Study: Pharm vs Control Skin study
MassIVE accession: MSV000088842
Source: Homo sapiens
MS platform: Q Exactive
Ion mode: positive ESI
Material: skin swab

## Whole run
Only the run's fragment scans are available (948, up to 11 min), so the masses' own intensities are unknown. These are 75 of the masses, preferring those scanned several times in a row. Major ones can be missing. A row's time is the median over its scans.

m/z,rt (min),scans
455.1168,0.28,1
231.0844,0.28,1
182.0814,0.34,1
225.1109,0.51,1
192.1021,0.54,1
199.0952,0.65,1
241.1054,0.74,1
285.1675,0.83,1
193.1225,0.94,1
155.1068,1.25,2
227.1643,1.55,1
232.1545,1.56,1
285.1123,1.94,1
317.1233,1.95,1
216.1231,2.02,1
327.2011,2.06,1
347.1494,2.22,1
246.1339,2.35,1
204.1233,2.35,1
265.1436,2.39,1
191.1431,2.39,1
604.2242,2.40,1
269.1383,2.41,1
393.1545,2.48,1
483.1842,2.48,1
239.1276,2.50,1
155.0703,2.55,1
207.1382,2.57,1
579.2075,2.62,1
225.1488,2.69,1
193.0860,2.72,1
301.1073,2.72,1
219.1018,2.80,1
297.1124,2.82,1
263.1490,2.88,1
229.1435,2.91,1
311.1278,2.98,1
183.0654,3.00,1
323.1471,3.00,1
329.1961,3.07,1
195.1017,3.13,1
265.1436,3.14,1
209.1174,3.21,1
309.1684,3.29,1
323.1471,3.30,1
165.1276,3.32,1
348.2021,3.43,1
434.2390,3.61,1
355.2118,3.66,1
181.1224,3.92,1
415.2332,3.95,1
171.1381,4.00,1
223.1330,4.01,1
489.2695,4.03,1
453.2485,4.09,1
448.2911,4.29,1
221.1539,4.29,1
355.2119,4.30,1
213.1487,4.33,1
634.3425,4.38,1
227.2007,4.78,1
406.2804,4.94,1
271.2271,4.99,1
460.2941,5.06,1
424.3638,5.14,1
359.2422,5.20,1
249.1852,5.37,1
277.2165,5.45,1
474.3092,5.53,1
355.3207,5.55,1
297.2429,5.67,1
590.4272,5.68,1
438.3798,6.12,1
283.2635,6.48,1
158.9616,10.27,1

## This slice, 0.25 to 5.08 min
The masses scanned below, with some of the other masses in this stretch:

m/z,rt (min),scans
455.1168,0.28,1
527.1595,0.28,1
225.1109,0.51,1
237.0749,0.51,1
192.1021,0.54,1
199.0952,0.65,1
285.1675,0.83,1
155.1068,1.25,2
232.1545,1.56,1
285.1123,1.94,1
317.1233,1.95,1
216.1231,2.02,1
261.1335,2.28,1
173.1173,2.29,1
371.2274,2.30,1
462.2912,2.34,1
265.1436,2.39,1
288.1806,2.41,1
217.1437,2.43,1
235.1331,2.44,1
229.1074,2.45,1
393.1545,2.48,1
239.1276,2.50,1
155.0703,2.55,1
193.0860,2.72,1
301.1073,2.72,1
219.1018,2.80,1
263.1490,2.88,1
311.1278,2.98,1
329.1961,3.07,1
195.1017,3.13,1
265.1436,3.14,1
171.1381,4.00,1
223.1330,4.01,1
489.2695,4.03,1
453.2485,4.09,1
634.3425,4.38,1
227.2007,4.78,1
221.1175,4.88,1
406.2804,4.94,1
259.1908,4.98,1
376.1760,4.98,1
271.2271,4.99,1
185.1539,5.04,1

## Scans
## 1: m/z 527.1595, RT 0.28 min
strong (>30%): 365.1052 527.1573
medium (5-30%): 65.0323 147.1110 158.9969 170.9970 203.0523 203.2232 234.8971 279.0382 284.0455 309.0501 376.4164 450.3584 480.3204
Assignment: Ion formula probably C18H32NaO16+.

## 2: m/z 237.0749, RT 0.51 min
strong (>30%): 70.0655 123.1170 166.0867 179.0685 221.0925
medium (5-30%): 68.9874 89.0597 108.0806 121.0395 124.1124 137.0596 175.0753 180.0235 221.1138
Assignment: Small ions: 89.0597 C4H9O2+, 70.0655 C4H8N+. Formula: undetermined. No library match.

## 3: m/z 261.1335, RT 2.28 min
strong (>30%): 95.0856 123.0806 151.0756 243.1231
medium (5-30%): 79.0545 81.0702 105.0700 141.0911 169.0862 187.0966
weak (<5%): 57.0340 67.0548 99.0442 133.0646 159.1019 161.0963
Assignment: Likely formula C12H20O6 ([M+H]+, ion C12H21O6+). (p = 0.80).
Peak formulas, by exact mass:
  79.0545: C6H7+
  81.0702: C6H9+
  95.0856: C7H11+
  105.0700: C8H9+
  141.0911: C8H13O2+
  151.0756: C9H11O2+
  169.0862: C9H13O3+ loss of C3H8O3
  187.0966: C9H15O4+ loss of C3H6O2
  243.1231: C12H19O5+ loss of H2O

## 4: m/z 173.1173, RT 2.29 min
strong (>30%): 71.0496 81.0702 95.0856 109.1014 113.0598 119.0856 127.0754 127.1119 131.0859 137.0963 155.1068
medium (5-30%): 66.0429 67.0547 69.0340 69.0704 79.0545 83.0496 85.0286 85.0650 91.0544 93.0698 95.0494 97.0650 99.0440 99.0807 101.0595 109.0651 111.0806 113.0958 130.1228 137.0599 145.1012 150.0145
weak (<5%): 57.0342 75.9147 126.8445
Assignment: Likely formula C9H16O3 ([M+H]+, ion C9H17O3+). (p = 0.93).
Peak formulas, by exact mass:
  57.0342: C3H5O+
  67.0547: C5H7+
  69.0340: C4H5O+
  69.0704: C5H9+
  71.0496: C4H7O+
  79.0545: C6H7+
  81.0702: C6H9+ loss of C3H8O3
  83.0496: C5H7O+ loss of C4H10O2
  85.0286: C4H5O2+ loss of C5H12O
  85.0650: C5H9O+ loss of C4H8O2
  91.0544: C7H7+
  93.0698: C7H9+
  95.0494: C6H7O+
  95.0856: C7H11+ loss of C2H6O3
  97.0650: C6H9O+ loss of C3H8O2
  99.0440: C5H7O2+ loss of C4H10O
  99.0807: C6H11O+ loss of C3H6O2
  101.0595: C5H9O2+ loss of C4H8O
  109.0651: C7H9O+
  109.1014: C8H13+ loss of CH2O2 + H2O
  111.0806: C7H11O+ loss of C2H6O2
  113.0598: C6H9O2+ loss of C3H8O
  113.0958: C7H13O+ loss of C2H4O2
  119.0856: C9H11+ loss of 3 H2O
  127.0754: C7H11O2+ loss of C2H6O
  127.1119: C8H15O+ loss of CH2O2
  137.0963: C9H13O+ loss of 2 H2O
  155.1068: C9H15O2+ loss of H2O

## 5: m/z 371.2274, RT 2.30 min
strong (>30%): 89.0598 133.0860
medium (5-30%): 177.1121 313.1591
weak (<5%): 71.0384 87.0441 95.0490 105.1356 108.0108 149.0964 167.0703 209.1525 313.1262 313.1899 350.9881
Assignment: [M+H]+ of C16H34O9: Octaethylene glycol, OCCOCCOCCOCCOCCOCCOCCOCCO. (p = 0.90). Likely class: Organooxygen compounds.
Possible structures for C16H34O9 [M+H]+ (probability):
  Octaethylene glycol, OCCOCCOCCOCCOCCOCCOCCOCCO: 0.90
  none of these: 0.10
Peak formulas, by exact mass:
  89.0598: C4H9O2+ from *CCOCCO
  133.0860: C6H13O3+ from *CCOCCOCCO
  177.1121: C8H17O4+ from *CCOCCOCCOCCO

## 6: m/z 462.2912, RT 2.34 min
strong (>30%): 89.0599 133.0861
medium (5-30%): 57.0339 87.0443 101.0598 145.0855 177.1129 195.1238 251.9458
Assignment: Likely formula C19H40O11 ([M+NH4]+, ion C19H44NO11+). (p = 0.99). Likely class: Glycerolipids.
Possible structures for C19H40O11 [M+NH4]+ (probability):
  OCCOCCOCCOCCOCC(O)COCCOCCOCCOCCO (in silico): 0.06
  OCCOCCOCCOCCOCCOCC(O)COCCOCCOCCO (in silico): 0.05
  none of these: 0.89
Peak formulas, by exact mass:
  57.0339: C3H5O+
  87.0443: C4H7O2+
  89.0599: C4H9O2+
  101.0598: C5H9O2+
  133.0861: C6H13O3+
  145.0855: C7H13O3+
  177.1129: C8H17O4+
  195.1238: C8H19O5+

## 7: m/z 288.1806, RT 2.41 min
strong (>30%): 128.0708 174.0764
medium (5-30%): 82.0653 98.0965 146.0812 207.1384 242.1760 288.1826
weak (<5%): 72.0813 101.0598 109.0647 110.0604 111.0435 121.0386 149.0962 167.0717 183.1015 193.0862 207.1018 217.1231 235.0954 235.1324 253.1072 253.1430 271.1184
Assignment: Likely formula C14H25NO5 ([M+H]+, ion C14H26NO5+). (p = 0.97). Likely class: Carboxylic acids and derivatives.
Peak formulas, by exact mass:
  82.0653: C5H8N+
  98.0965: C6H12N+
  128.0708: C6H10NO2+
  146.0812: C6H12NO3+
  174.0764: C7H12NO4+
  207.1384: C13H19O2+
  242.1760: C13H24NO3+ loss of CH2O2
  288.1826: C14H26NO5+ (precursor)

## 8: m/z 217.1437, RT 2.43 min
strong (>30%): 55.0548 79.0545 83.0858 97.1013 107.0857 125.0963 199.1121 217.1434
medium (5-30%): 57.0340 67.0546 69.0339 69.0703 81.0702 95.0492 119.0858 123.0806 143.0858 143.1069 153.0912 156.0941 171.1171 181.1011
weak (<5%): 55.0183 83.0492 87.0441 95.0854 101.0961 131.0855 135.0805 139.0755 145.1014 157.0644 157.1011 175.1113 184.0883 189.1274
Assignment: Ion formula C11H21O4+; adduct and structure open. (p = 1.00).
Peak formulas, by exact mass:
  55.0183: C3H3O+
  55.0548: C4H7+
  57.0340: C3H5O+
  67.0546: C5H7+
  69.0339: C4H5O+
  69.0703: C5H9+
  79.0545: C6H7+
  81.0702: C6H9+
  83.0492: C5H7O+
  83.0858: C6H11+
  95.0492: C6H7O+
  97.1013: C7H13+
  107.0857: C8H11+
  119.0858: C9H11+
  125.0963: C8H13O+ loss of C3H8O3
  131.0855: C10H11+
  135.0805: C9H11O+
  143.1069: C8H15O2+ loss of C3H6O2
  145.1014: C11H13+
  153.0912: C9H13O2+
  217.1434: C11H21O4+ (precursor)

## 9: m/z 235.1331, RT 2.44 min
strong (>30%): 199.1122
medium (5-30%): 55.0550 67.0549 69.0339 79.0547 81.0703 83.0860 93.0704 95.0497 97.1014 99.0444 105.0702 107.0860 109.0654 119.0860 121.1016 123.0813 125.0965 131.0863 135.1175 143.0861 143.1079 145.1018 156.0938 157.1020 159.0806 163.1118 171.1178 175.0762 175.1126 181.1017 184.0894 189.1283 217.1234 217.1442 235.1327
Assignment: Ion formula C14H19O3+; adduct and structure open. (p = 1.00).
Peak formulas, by exact mass:
  55.0550: C4H7+
  67.0549: C5H7+
  69.0339: C4H5O+
  79.0547: C6H7+
  81.0703: C6H9+
  83.0860: C6H11+
  93.0704: C7H9+
  95.0497: C6H7O+
  97.1014: C7H13+
  99.0444: C5H7O2+
  105.0702: C8H9+
  107.0860: C8H11+
  109.0654: C7H9O+
  119.0860: C9H11+
  121.1016: C9H13+
  125.0965: C8H13O+
  131.0863: C10H11+
  135.1175: C10H15+
  143.0861: C11H11+ loss of C3H8O3
  145.1018: C11H13+ loss of C3H6O3
  157.1020: C12H13+ loss of C2H6O3
  159.0806: C11H11O+ loss of C3H8O2
  163.1118: C11H15O+ loss of C3H4O2
  171.1178: C13H15+ loss of CH2O2 + H2O
  175.0762: C11H11O2+ loss of C3H8O
  175.1126: C12H15O+ loss of C2H4O2
  181.1017: C14H13+ loss of 3 H2O
  189.1283: C13H17O+ loss of CH2O2
  199.1122: C14H15O+ loss of 2 H2O
  217.1234: C14H17O2+ loss of H2O
  235.1327: C14H19O3+ (precursor)

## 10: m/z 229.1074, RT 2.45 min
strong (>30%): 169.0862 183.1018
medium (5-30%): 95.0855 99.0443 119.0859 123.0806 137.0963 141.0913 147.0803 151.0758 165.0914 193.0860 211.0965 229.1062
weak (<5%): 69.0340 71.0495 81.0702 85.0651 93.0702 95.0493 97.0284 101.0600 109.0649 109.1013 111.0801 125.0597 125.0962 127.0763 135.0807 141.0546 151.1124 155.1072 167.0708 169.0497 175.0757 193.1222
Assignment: Likely formula C11H16O5 ([M+H]+, ion C11H17O5+). (p = 0.91).
Peak formulas, by exact mass:
  81.0702: C6H9+
  93.0702: C7H9+
  95.0493: C6H7O+
  95.0855: C7H11+
  99.0443: C5H7O2+
  109.0649: C7H9O+
  119.0859: C9H11+
  125.0597: C7H9O2+
  137.0963: C9H13O+ loss of C2H4O4
  141.0913: C8H13O2+ loss of C3H4O3
  147.0803: C10H11O+
  151.0758: C9H11O2+ loss of C2H6O3
  155.1072: C9H15O2+ loss of C2H2O3
  165.0914: C10H13O2+ loss of CH2O2 + H2O
  169.0862: C9H13O3+ loss of C2H4O2
  183.1018: C10H15O3+ loss of CH2O2
  193.0860: C11H13O3+ loss of 2 H2O
  211.0965: C11H15O4+ loss of H2O
  229.1062: C11H17O5+ (precursor)

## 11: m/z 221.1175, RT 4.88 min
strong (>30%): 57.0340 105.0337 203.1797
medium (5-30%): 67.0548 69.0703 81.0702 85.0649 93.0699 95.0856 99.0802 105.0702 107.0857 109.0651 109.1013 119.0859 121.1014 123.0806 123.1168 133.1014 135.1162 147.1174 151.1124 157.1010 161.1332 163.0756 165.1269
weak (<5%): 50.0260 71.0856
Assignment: Likely formula C13H16O3 ([M+H]+, ion C13H17O3+). (p = 0.88).
Peak formulas, by exact mass:
  57.0340: C3H5O+
  67.0548: C5H7+
  69.0703: C5H9+
  71.0856: C5H11+
  81.0702: C6H9+
  85.0649: C5H9O+
  93.0699: C7H9+
  95.0856: C7H11+
  99.0802: C6H11O+
  105.0337: C7H5O+
  105.0702: C8H9+
  107.0857: C8H11+
  109.0651: C7H9O+
  109.1013: C8H13+
  119.0859: C9H11+
  121.1014: C9H13+
  123.1168: C9H15+ loss of C4H2O3
  133.1014: C10H13+ loss of C3H4O3
  135.1162: C10H15+ loss of C3H2O3
  147.1174: C11H15+ loss of C2H2O3
  151.1124: C10H15O+ loss of C3H2O2
  157.1010: C12H13+ loss of CH2O2 + H2O
  163.0756: C10H11O2+ loss of C3H6O
  165.1269: C11H17O+ loss of C2O2

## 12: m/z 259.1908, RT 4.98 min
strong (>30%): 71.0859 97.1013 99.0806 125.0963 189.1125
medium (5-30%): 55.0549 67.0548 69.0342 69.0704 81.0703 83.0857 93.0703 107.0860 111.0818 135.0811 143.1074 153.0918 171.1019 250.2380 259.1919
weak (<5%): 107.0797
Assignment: Likely formula C14H26O4 ([M+H]+, ion C14H27O4+). (p = 0.98). Likely class: Fatty Acyls.
Possible structures for C14H26O4 [M+H]+ (probability):
  9-(3-methylbutoxy)-9-oxononanoic acid, CC(C)CCOC(=O)CCCCCCCC(=O)O: 0.34
  9-oxo-9-pentoxynonanoic acid, CCCCCOC(=O)CCCCCCCC(=O)O: 0.14
  8-hexanoyloxyoctanoic acid, CCCCCC(=O)OCCCCCCCC(=O)O (in silico): 0.04
  none of these: 0.48
Peak formulas, by exact mass:
  55.0549: C4H7+
  67.0548: C5H7+
  69.0342: C4H5O+
  69.0704: C5H9+
  71.0859: C5H11+
  81.0703: C6H9+
  83.0857: C6H11+
  93.0703: C7H9+
  97.1013: C7H13+
  99.0806: C6H11O+
  107.0860: C8H11+
  125.0963: C8H13O+
  135.0811: C9H11O+
  143.1074: C8H15O2+
  171.1019: C9H15O3+ loss of C5H12O
  189.1125: C9H17O4+ loss of C5H10
  259.1919: C14H27O4+ (precursor)

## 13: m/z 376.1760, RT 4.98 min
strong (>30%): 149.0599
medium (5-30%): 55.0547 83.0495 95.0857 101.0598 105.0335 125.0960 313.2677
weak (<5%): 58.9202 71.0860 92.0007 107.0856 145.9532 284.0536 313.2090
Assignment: Tentatively Triethylene glycol dibenzoate, O=C(OCCOCCOCCOC(=O)c1ccccc1)c1ccccc1 (C20H22O6, [M+NH4]+). (p = 0.67). Likely class: Benzene and substituted derivatives.
Possible structures for C20H22O6 [M+NH4]+ (probability):
  Triethylene glycol dibenzoate, O=C(OCCOCCOCCOC(=O)c1ccccc1)c1ccccc1: 0.67
  none of these: 0.33
Peak formulas, by exact mass:
  55.0547: C4H7+
  71.0860: C5H11+
  83.0495: C5H7O+
  95.0857: C7H11+
  101.0598: C5H9O2+
  105.0335: C7H5O+
  107.0856: C8H11+
  125.0960: C8H13O+
  149.0599: C9H9O2+

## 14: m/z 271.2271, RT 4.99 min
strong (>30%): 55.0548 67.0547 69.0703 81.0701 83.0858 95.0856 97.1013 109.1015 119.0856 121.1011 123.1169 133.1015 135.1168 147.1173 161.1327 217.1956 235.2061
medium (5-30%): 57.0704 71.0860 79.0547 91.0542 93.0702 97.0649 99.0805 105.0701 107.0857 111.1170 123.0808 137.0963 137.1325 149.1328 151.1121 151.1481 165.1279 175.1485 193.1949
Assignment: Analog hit: Nephrosteranic acid | CCCCCCCCCCCC1OC(=O)C(C)C1C(=O)O | [M+H]+ | delta -27.9949 | -CO. That gives C16H30O3 ([M+H]+). Treat the relationship as a lead only.
Peak formulas, by exact mass:
  55.0548: C4H7+
  57.0704: C4H9+
  67.0547: C5H7+
  69.0703: C5H9+
  71.0860: C5H11+
  79.0547: C6H7+
  81.0701: C6H9+
  83.0858: C6H11+
  91.0542: C7H7+
  93.0702: C7H9+
  95.0856: C7H11+
  97.0649: C6H9O+
  97.1013: C7H13+
  105.0701: C8H9+
  107.0857: C8H11+
  109.1015: C8H13+
  119.0856: C9H11+
  121.1011: C9H13+
  123.1169: C9H15+
  133.1015: C10H13+
  135.1168: C10H15+
  137.0963: C9H13O+
  137.1325: C10H17+
  147.1173: C11H15+
  149.1328: C11H17+
  175.1485: C13H19+
  217.1956: C16H25+ loss of 3 H2O
  235.2061: C16H27O+ loss of 2 H2O

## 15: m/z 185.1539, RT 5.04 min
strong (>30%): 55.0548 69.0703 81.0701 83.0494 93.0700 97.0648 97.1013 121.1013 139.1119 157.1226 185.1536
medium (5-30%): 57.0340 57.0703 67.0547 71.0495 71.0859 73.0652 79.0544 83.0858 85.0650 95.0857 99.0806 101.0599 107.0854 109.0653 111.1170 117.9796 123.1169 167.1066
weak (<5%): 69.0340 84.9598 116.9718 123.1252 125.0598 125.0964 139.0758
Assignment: Ion formula C11H21O2+; adduct and structure open. (p = 0.99).
Peak formulas, by exact mass:
  55.0548: C4H7+
  57.0340: C3H5O+
  57.0703: C4H9+
  67.0547: C5H7+
  69.0340: C4H5O+
  69.0703: C5H9+
  71.0495: C4H7O+
  71.0859: C5H11+
  73.0652: C4H9O+
  79.0544: C6H7+
  81.0701: C6H9+
  83.0494: C5H7O+
  83.0858: C6H11+
  85.0650: C5H9O+
  93.0700: C7H9+
  95.0857: C7H11+ loss of C4H10O2
  97.0648: C6H9O+ loss of C5H12O
  97.1013: C7H13+ loss of C4H8O2
  99.0806: C6H11O+ loss of C5H10O
  101.0599: C5H9O2+ loss of C6H12
  107.0854: C8H11+
  111.1170: C8H15+ loss of C3H6O2
  121.1013: C9H13+
  123.1169: C9H15+ loss of C2H6O2
  125.0964: C8H13O+ loss of C3H8O
  139.1119: C9H15O+ loss of C2H6O
  157.1226: C9H17O2+ loss of C2H4
  185.1536: C11H21O2+ (precursor)

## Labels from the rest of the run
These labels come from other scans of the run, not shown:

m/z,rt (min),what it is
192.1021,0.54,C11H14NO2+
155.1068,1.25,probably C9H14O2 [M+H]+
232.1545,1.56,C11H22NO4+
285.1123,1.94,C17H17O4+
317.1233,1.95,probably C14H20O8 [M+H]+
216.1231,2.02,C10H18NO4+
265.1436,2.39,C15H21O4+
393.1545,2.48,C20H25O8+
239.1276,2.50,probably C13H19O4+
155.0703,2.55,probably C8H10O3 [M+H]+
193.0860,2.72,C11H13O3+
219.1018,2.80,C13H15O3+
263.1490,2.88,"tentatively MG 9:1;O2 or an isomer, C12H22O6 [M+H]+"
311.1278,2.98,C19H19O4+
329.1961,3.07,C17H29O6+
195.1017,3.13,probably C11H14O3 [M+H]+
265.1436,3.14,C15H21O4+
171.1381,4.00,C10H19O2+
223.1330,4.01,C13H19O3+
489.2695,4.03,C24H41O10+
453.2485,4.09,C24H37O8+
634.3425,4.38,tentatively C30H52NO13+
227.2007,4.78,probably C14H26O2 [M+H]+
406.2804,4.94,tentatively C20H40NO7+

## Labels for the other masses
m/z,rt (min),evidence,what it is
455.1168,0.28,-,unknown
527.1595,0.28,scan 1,tentatively C18H32NaO16+
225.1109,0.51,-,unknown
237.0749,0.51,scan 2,unknown
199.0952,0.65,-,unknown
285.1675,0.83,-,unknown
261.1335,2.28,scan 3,probably C12H20O6 [M+H]+
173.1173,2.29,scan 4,probably C9H16O3 [M+H]+
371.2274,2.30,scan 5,"Octaethylene glycol, C16H34O9 [M+H]+, usually a lab contaminant"
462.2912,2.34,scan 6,probably C19H40O11 [M+NH4]+
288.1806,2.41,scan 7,probably C14H25NO5 [M+H]+
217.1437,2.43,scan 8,C11H21O4+
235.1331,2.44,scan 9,C14H19O3+
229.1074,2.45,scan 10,probably C11H16O5 [M+H]+
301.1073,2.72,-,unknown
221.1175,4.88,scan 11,probably C13H16O3 [M+H]+
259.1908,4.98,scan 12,probably C14H26O4 [M+H]+
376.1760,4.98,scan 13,"tentatively Triethylene glycol dibenzoate, C20H22O6 [M+NH4]+, usually a lab contaminant"
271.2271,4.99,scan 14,probably C16H30O3 [M+H]+
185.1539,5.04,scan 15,C11H21O2+